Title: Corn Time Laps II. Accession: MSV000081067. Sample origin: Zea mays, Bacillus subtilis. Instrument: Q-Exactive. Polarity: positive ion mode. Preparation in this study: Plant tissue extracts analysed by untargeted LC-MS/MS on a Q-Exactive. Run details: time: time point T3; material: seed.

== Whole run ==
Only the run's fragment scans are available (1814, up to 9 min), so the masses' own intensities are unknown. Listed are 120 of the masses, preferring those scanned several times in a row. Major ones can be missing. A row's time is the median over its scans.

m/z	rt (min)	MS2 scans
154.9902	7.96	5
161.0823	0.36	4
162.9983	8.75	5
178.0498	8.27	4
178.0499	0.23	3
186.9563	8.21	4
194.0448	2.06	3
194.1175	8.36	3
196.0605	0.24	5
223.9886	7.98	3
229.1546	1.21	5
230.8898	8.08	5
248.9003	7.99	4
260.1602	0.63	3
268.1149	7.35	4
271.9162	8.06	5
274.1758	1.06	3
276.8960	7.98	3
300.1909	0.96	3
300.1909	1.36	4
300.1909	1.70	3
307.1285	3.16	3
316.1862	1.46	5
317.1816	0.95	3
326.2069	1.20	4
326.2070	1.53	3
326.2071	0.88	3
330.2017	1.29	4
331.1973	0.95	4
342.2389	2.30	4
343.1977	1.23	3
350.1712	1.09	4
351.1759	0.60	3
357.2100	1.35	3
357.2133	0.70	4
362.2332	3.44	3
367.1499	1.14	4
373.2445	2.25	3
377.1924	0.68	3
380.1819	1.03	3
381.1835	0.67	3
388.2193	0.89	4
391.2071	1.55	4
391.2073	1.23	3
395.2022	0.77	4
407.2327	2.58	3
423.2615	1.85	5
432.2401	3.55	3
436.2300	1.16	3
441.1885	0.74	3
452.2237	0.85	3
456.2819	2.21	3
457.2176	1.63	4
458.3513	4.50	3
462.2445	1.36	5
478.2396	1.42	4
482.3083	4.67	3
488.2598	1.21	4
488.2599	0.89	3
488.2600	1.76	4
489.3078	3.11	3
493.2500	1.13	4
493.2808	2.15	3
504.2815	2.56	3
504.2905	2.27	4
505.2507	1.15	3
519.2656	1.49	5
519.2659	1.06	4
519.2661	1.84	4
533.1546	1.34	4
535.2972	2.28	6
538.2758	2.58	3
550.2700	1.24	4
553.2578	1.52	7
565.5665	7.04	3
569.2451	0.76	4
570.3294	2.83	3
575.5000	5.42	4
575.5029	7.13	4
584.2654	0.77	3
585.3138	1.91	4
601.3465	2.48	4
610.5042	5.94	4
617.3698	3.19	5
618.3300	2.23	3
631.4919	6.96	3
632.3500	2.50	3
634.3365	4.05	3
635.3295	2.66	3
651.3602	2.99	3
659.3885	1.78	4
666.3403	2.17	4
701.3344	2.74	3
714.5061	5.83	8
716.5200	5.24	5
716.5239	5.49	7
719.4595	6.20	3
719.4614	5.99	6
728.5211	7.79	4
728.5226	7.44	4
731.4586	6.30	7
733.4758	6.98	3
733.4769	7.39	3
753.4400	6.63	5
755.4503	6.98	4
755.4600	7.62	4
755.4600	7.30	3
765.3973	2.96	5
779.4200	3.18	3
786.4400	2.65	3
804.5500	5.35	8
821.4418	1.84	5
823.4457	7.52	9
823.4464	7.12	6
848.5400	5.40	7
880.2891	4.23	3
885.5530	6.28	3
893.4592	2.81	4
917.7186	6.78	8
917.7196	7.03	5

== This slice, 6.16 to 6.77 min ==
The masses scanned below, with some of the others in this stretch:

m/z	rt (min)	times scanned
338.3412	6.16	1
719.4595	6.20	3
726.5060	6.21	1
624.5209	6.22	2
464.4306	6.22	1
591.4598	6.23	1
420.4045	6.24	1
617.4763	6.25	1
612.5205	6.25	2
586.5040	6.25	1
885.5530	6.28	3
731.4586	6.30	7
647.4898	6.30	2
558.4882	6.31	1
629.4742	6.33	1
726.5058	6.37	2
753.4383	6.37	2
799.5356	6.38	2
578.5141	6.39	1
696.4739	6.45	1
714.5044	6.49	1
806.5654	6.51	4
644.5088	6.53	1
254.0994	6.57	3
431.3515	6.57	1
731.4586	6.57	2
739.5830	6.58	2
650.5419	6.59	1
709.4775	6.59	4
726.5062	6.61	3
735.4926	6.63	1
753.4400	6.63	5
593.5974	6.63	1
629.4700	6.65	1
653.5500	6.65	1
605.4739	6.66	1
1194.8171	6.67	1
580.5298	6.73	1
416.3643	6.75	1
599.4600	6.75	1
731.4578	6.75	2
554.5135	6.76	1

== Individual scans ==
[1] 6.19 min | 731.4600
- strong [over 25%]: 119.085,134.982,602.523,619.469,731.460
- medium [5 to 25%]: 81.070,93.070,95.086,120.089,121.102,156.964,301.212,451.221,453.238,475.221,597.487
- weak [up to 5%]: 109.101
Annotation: By mass alone: 121.102 C9H13+, 119.085 C9H11+, 95.086 C7H11+, 93.070 C7H9+, 81.070 C6H9+. Formula: undetermined. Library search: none.

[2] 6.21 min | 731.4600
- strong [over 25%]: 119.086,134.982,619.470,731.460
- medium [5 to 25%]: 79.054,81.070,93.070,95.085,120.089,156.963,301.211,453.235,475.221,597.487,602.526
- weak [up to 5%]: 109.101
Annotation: By mass alone: 119.086 C9H11+, 95.085 C7H11+, 93.070 C7H9+, 81.070 C6H9+, 79.054 C6H7+. Formula: undetermined. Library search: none.

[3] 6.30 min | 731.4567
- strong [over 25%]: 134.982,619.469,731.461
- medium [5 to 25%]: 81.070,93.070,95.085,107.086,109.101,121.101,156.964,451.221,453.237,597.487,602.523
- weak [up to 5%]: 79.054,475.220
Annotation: By mass alone: 121.101 C9H13+, 109.101 C8H13+, 107.086 C8H11+, 95.085 C7H11+, 93.070 C7H9+, 81.070 C6H9+. Formula: undetermined. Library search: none.

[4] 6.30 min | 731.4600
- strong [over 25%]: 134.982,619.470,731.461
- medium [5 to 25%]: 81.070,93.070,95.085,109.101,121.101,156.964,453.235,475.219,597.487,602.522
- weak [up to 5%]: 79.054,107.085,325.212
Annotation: Likely formula C40H69O8P ([M+Na]+, ion C40H69NaO8P+). Estimated probability 0.91. Likely class: Glycerophospholipids.
Annotated peaks: 731.461 = C40H69NaO8P+ (precursor); 475.219 = C24H37NaO6P+; 453.235 = C22H39NaO6P+; 134.982 = CH5NaO4P+; 121.101 = C9H13+; 109.101 = C8H13+; 107.085 = C8H11+; 95.085 = C7H11+; 93.070 = C7H9+; 81.070 = C6H9+; 79.054 = C6H7+

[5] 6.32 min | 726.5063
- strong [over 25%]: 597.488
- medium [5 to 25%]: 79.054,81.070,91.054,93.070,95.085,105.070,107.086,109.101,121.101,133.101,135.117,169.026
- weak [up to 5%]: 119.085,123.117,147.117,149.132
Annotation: Appears at about the same time as scan 4, and the two masses fit one molecule, C40H69O8P, as [M+Na]+ there and [M+NH4]+ here. [M+NH4]+ of C40H69O8P; a weak lead is CCC=CCC=CCC=CCCCCCCCC(=O)OC(COC(=O)CCCCCCCC=CCC=CCCCCC)COP(=O)(O)OC or something close to it. Estimated probability 0.66. Likely class: Glycerophospholipids.
Annotated peaks: 169.026 = C4H10O5P+; 149.132 = C11H17+; 147.117 = C11H15+; 135.117 = C10H15+; 133.101 = C10H13+; 123.117 = C9H15+; 121.101 = C9H13+; 119.085 = C9H11+; 109.101 = C8H13+; 107.086 = C8H11+; 105.070 = C8H9+; 95.085 = C7H11+; 93.070 = C7H9+; 91.054 = C7H7+; 81.070 = C6H9+; 79.054 = C6H7+

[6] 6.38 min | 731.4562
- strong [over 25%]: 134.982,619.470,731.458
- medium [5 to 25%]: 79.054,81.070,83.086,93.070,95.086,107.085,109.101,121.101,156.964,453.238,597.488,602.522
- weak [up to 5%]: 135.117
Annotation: Appears at about the same time as scan 5, and together they fit one molecule, C40H69O8P, as [M+NH4]+ there and [M+Na]+ here. Going by this scan only: By mass alone: 121.101 C9H13+, 109.101 C8H13+, 107.085 C8H11+, 95.086 C7H11+, 93.070 C7H9+, 83.086 C6H11+, 81.070 C6H9+, 79.054 C6H7+. Formula: undetermined. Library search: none.

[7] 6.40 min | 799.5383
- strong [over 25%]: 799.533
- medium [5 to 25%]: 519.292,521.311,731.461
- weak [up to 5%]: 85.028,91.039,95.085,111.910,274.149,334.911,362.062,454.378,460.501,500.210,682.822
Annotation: By mass alone: 95.085 C7H11+, 91.039 C3H7O3+, 85.028 C4H5O2+. Formula: undetermined. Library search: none.

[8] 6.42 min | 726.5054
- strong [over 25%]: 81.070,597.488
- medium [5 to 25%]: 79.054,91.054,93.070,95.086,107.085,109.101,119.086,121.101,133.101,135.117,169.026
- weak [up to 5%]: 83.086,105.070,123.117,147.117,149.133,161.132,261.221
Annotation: Appears at about the same time as scan 4, and together they fit one molecule, C40H69O8P, as [M+Na]+ there and [M+NH4]+ here. [M+NH4]+ of C40H69O8P; a weak lead is CCC=CCC=CCC=CCCCCCCCC(=O)OC(COC(=O)CCCCCCCC=CCC=CCCCCC)COP(=O)(O)OC or something close to it. Estimated probability 0.66. Likely class: Glycerophospholipids.
Annotated peaks: 261.221 = C18H29O+; 169.026 = C4H10O5P+; 161.132 = C12H17+; 149.133 = C11H17+; 147.117 = C11H15+; 135.117 = C10H15+; 133.101 = C10H13+; 123.117 = C9H15+; 121.101 = C9H13+; 119.086 = C9H11+; 109.101 = C8H13+; 107.085 = C8H11+; 105.070 = C8H9+; 95.086 = C7H11+; 93.070 = C7H9+; 91.054 = C7H7+; 83.086 = C6H11+; 81.070 = C6H9+; 79.054 = C6H7+

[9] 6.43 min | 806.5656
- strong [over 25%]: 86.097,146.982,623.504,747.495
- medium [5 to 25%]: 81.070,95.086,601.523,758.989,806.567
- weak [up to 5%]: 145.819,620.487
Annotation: Ion formula probably C44H82NNaO8P+. Estimated probability 0.63. Likely class: Glycerophospholipids.
Annotated peaks: 806.567 = C44H82NNaO8P+ (precursor); 747.495 = C41H73NaO8P+ (C3H9N lost); 146.982 = C2H5NaO4P+; 95.086 = C7H11+; 86.097 = C5H12N+; 81.070 = C6H9+

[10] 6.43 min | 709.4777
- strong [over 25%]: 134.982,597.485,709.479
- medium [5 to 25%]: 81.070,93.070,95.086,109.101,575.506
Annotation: Likely formula C38H71O8P ([M+Na]+, ion C38H71NaO8P+). Estimated probability 0.99. Likely class: Glycerophospholipids.
Annotated peaks: 709.479 = C38H71NaO8P+ (precursor); 575.506 = C37H67O4+; 134.982 = CH5NaO4P+; 109.101 = C8H13+; 95.086 = C7H11+; 93.070 = C7H9+; 81.070 = C6H9+

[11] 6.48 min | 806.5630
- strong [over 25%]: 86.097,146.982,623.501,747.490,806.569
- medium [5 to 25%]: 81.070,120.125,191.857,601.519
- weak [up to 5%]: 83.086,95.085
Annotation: Ion formula probably C44H82NNaO8P+. Estimated probability 0.63. Likely class: Glycerophospholipids.
Annotated peaks: 806.569 = C44H82NNaO8P+ (precursor); 747.490 = C41H73NaO8P+ (C3H9N lost); 146.982 = C2H5NaO4P+; 95.085 = C7H11+; 86.097 = C5H12N+; 83.086 = C6H11+; 81.070 = C6H9+

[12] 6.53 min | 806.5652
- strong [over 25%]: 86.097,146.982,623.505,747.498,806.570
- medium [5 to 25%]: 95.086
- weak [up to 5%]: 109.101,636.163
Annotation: Ion formula probably C44H82NNaO8P+. Estimated probability 0.63. Likely class: Glycerophospholipids.
Annotated peaks: 806.570 = C44H82NNaO8P+ (precursor); 747.498 = C41H73NaO8P+ (C3H9N lost); 146.982 = C2H5NaO4P+; 109.101 = C8H13+; 95.086 = C7H11+; 86.097 = C5H12N+

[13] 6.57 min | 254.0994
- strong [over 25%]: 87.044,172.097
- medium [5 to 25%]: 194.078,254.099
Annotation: [M+Na]+ of C10H17NO5; best candidate, uncertain: 2-[acetyl(2-acetyloxyethyl)amino]ethyl acetate, CC(=O)OCCN(CCOC(C)=O)C(C)=O. Estimated probability 0.65. Likely class: Carboxylic acids and derivatives.
Annotated peaks: 254.099 = C10H17NNaO5+ (precursor); 194.078 = C8H13NNaO3+ (C2H4O2 lost); 172.097 = C8H14NO3+ (C2H3NaO2 lost); 87.044 = C4H7O2+
Possible structures for C10H17NO5 [M+Na]+ (probability): 2-[acetyl(2-acetyloxyethyl)amino]ethyl acetate, CC(=O)OCCN(CCOC(C)=O)C(C)=O 0.65; something else 0.35

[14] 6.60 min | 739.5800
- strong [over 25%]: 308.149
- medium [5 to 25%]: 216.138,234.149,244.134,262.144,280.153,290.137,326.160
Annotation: Formula candidates: C42H79N2O8+, score 0.19. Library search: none.

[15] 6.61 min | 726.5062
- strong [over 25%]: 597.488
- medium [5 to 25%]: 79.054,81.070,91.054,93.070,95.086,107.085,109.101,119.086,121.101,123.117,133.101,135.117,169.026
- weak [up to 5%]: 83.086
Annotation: [M+NH4]+ of C40H69O8P; a weak lead is CCC=CCC=CCC=CCCCCCCCC(=O)OC(COC(=O)CCCCCCCC=CCC=CCCCCC)COP(=O)(O)OC or something close to it. Estimated probability 0.66. Likely class: Glycerophospholipids.
Annotated peaks: 169.026 = C4H10O5P+; 135.117 = C10H15+; 133.101 = C10H13+; 123.117 = C9H15+; 121.101 = C9H13+; 119.086 = C9H11+; 109.101 = C8H13+; 107.085 = C8H11+; 95.086 = C7H11+; 93.070 = C7H9+; 91.054 = C7H7+; 83.086 = C6H11+; 81.070 = C6H9+; 79.054 = C6H7+

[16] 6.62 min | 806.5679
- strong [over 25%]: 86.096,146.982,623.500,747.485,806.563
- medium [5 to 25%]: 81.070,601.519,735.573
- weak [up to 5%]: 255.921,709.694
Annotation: Ion formula probably C44H82NNaO8P+. Estimated probability 0.63. Likely class: Glycerophospholipids.
Annotated peaks: 806.563 = C44H82NNaO8P+ (precursor); 146.982 = C2H5NaO4P+; 86.096 = C5H12N+; 81.070 = C6H9+

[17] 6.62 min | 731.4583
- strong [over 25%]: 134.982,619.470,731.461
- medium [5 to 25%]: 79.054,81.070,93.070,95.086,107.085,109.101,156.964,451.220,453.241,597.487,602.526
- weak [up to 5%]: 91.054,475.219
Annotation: Appears at about the same time as scan 15, and together they fit one molecule, C40H69O8P, as [M+NH4]+ there and [M+Na]+ here. So this ion is probably C40H69NaO8P+.
Annotated peaks: 731.461 = C40H69NaO8P+ (precursor); 475.219 = C24H37NaO6P+; 453.241 = C24H38O6P+; 451.220 = C22H37NaO6P+; 134.982 = CH5NaO4P+; 109.101 = C8H13+; 107.085 = C8H11+; 95.086 = C7H11+; 93.070 = C7H9+; 91.054 = C7H7+; 81.070 = C6H9+; 79.054 = C6H7+

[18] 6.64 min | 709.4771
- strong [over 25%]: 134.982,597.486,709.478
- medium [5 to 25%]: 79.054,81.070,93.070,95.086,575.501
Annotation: Likely formula C38H71O8P ([M+Na]+, ion C38H71NaO8P+). Estimated probability 0.98. Likely class: Glycerophospholipids.
Annotated peaks: 709.478 = C38H71NaO8P+ (precursor); 134.982 = CH5NaO4P+; 95.086 = C7H11+; 93.070 = C7H9+; 81.070 = C6H9+; 79.054 = C6H7+

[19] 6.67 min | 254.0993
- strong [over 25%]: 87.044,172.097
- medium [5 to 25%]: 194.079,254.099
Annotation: [M+Na]+ of C10H17NO5; best candidate, uncertain: 2-[acetyl(2-acetyloxyethyl)amino]ethyl acetate, CC(=O)OCCN(CCOC(C)=O)C(C)=O. Estimated probability 0.65. Likely class: Carboxylic acids and derivatives.
Annotated peaks: 254.099 = C10H17NNaO5+ (precursor); 194.079 = C8H13NNaO3+ (C2H4O2 lost); 172.097 = C8H14NO3+ (C2H3NaO2 lost); 87.044 = C4H7O2+
Possible structures for C10H17NO5 [M+Na]+ (probability): 2-[acetyl(2-acetyloxyethyl)amino]ethyl acetate, CC(=O)OCCN(CCOC(C)=O)C(C)=O 0.65; something else 0.35

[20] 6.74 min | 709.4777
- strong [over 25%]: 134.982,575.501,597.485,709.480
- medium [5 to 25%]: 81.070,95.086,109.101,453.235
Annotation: Likely formula C38H71O8P ([M+Na]+, ion C38H71NaO8P+). Estimated probability 0.99. Likely class: Glycerophospholipids.
Annotated peaks: 709.480 = C38H71NaO8P+ (precursor); 453.235 = C22H39NaO6P+; 134.982 = CH5NaO4P+; 109.101 = C8H13+; 95.086 = C7H11+; 81.070 = C6H9+

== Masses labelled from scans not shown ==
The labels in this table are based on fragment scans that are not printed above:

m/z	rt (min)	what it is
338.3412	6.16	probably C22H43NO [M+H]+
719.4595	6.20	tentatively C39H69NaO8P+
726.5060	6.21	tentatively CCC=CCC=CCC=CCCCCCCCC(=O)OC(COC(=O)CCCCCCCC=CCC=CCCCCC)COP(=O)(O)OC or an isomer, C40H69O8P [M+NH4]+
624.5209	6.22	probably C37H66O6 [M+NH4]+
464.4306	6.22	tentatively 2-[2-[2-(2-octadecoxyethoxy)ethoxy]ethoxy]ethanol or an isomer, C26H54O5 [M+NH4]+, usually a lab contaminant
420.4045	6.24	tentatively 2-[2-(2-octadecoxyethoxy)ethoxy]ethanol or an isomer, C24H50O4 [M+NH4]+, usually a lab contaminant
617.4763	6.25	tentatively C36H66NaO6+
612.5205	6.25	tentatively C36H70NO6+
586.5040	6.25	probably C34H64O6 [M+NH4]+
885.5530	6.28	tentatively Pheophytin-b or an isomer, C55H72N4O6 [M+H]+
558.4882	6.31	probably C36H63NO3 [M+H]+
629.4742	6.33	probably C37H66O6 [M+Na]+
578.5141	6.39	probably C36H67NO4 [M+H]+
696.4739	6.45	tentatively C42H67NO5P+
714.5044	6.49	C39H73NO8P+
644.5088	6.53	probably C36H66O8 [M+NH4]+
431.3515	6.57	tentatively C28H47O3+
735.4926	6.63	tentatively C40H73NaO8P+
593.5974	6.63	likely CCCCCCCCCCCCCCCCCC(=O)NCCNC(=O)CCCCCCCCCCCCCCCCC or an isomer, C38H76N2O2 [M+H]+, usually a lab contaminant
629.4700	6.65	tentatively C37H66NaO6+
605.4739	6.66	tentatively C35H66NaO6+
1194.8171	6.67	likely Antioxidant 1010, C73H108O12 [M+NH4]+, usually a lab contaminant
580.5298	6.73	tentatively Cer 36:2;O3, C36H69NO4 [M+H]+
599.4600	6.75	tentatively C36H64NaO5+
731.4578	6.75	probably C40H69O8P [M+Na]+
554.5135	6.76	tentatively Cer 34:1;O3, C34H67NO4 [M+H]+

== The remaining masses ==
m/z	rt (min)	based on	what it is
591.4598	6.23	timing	probably [M+Na]+ of the molecule that gives 586.5040 (C34H64O6)
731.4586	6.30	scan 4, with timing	probably [M+Na]+ of the molecule that gives 726.5058 (C40H69O8P)
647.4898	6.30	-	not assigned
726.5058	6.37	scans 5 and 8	tentatively CCC=CCC=CCC=CCCCCCCCC(=O)OC(COC(=O)CCCCCCCC=CCC=CCCCCC)COP(=O)(O)OC or an isomer, C40H69O8P [M+NH4]+
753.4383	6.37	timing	probably [M+2Na-H]+ of the molecule that gives 726.5058 (C40H69O8P)
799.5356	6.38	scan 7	not assigned
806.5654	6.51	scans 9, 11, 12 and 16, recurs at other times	tentatively C44H82NNaO8P+ (perhaps background, or a peak's tail)
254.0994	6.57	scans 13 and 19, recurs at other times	tentatively 2-[acetyl(2-acetyloxyethyl)amino]ethyl acetate, C10H17NO5 [M+Na]+, usually a lab contaminant (perhaps background, or a peak's tail)
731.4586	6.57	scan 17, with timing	probably [M+Na]+ of the molecule that gives 726.5062 (C40H69O8P)
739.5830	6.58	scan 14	not assigned
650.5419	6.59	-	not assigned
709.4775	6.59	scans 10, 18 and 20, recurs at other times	probably C38H71O8P [M+Na]+ (perhaps background, or a peak's tail)
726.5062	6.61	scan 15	tentatively CCC=CCC=CCC=CCCCCCCCC(=O)OC(COC(=O)CCCCCCCC=CCC=CCCCCC)COP(=O)(O)OC or an isomer, C40H69O8P [M+NH4]+
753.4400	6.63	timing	probably [M+2Na-H]+ of the molecule that gives 726.5062 (C40H69O8P)
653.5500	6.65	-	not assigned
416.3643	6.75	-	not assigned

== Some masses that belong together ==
- At 6.25 min, 2 masses probably come from one molecule, C34H64O6: 586.5040 [M+NH4]+ and 591.4598 [M+Na]+.
- At 6.37 min, 3 masses probably come from one molecule, tentatively CCC=CCC=CCC=CCCCCCCCC(=O)OC(COC(=O)CCCCCCCC=CCC=CCCCCC)COP(=O)(O)OC or an isomer (C40H69O8P): 726.5058 [M+NH4]+, 731.4586 [M+Na]+ and 753.4383 [M+2Na-H]+.
- At 6.61 min, 3 masses probably come from one molecule, tentatively CCC=CCC=CCC=CCCCCCCCC(=O)OC(COC(=O)CCCCCCCC=CCC=CCCCCC)COP(=O)(O)OC or an isomer (C40H69O8P): 726.5062 [M+NH4]+, 731.4586 [M+Na]+ and 753.4400 [M+2Na-H]+.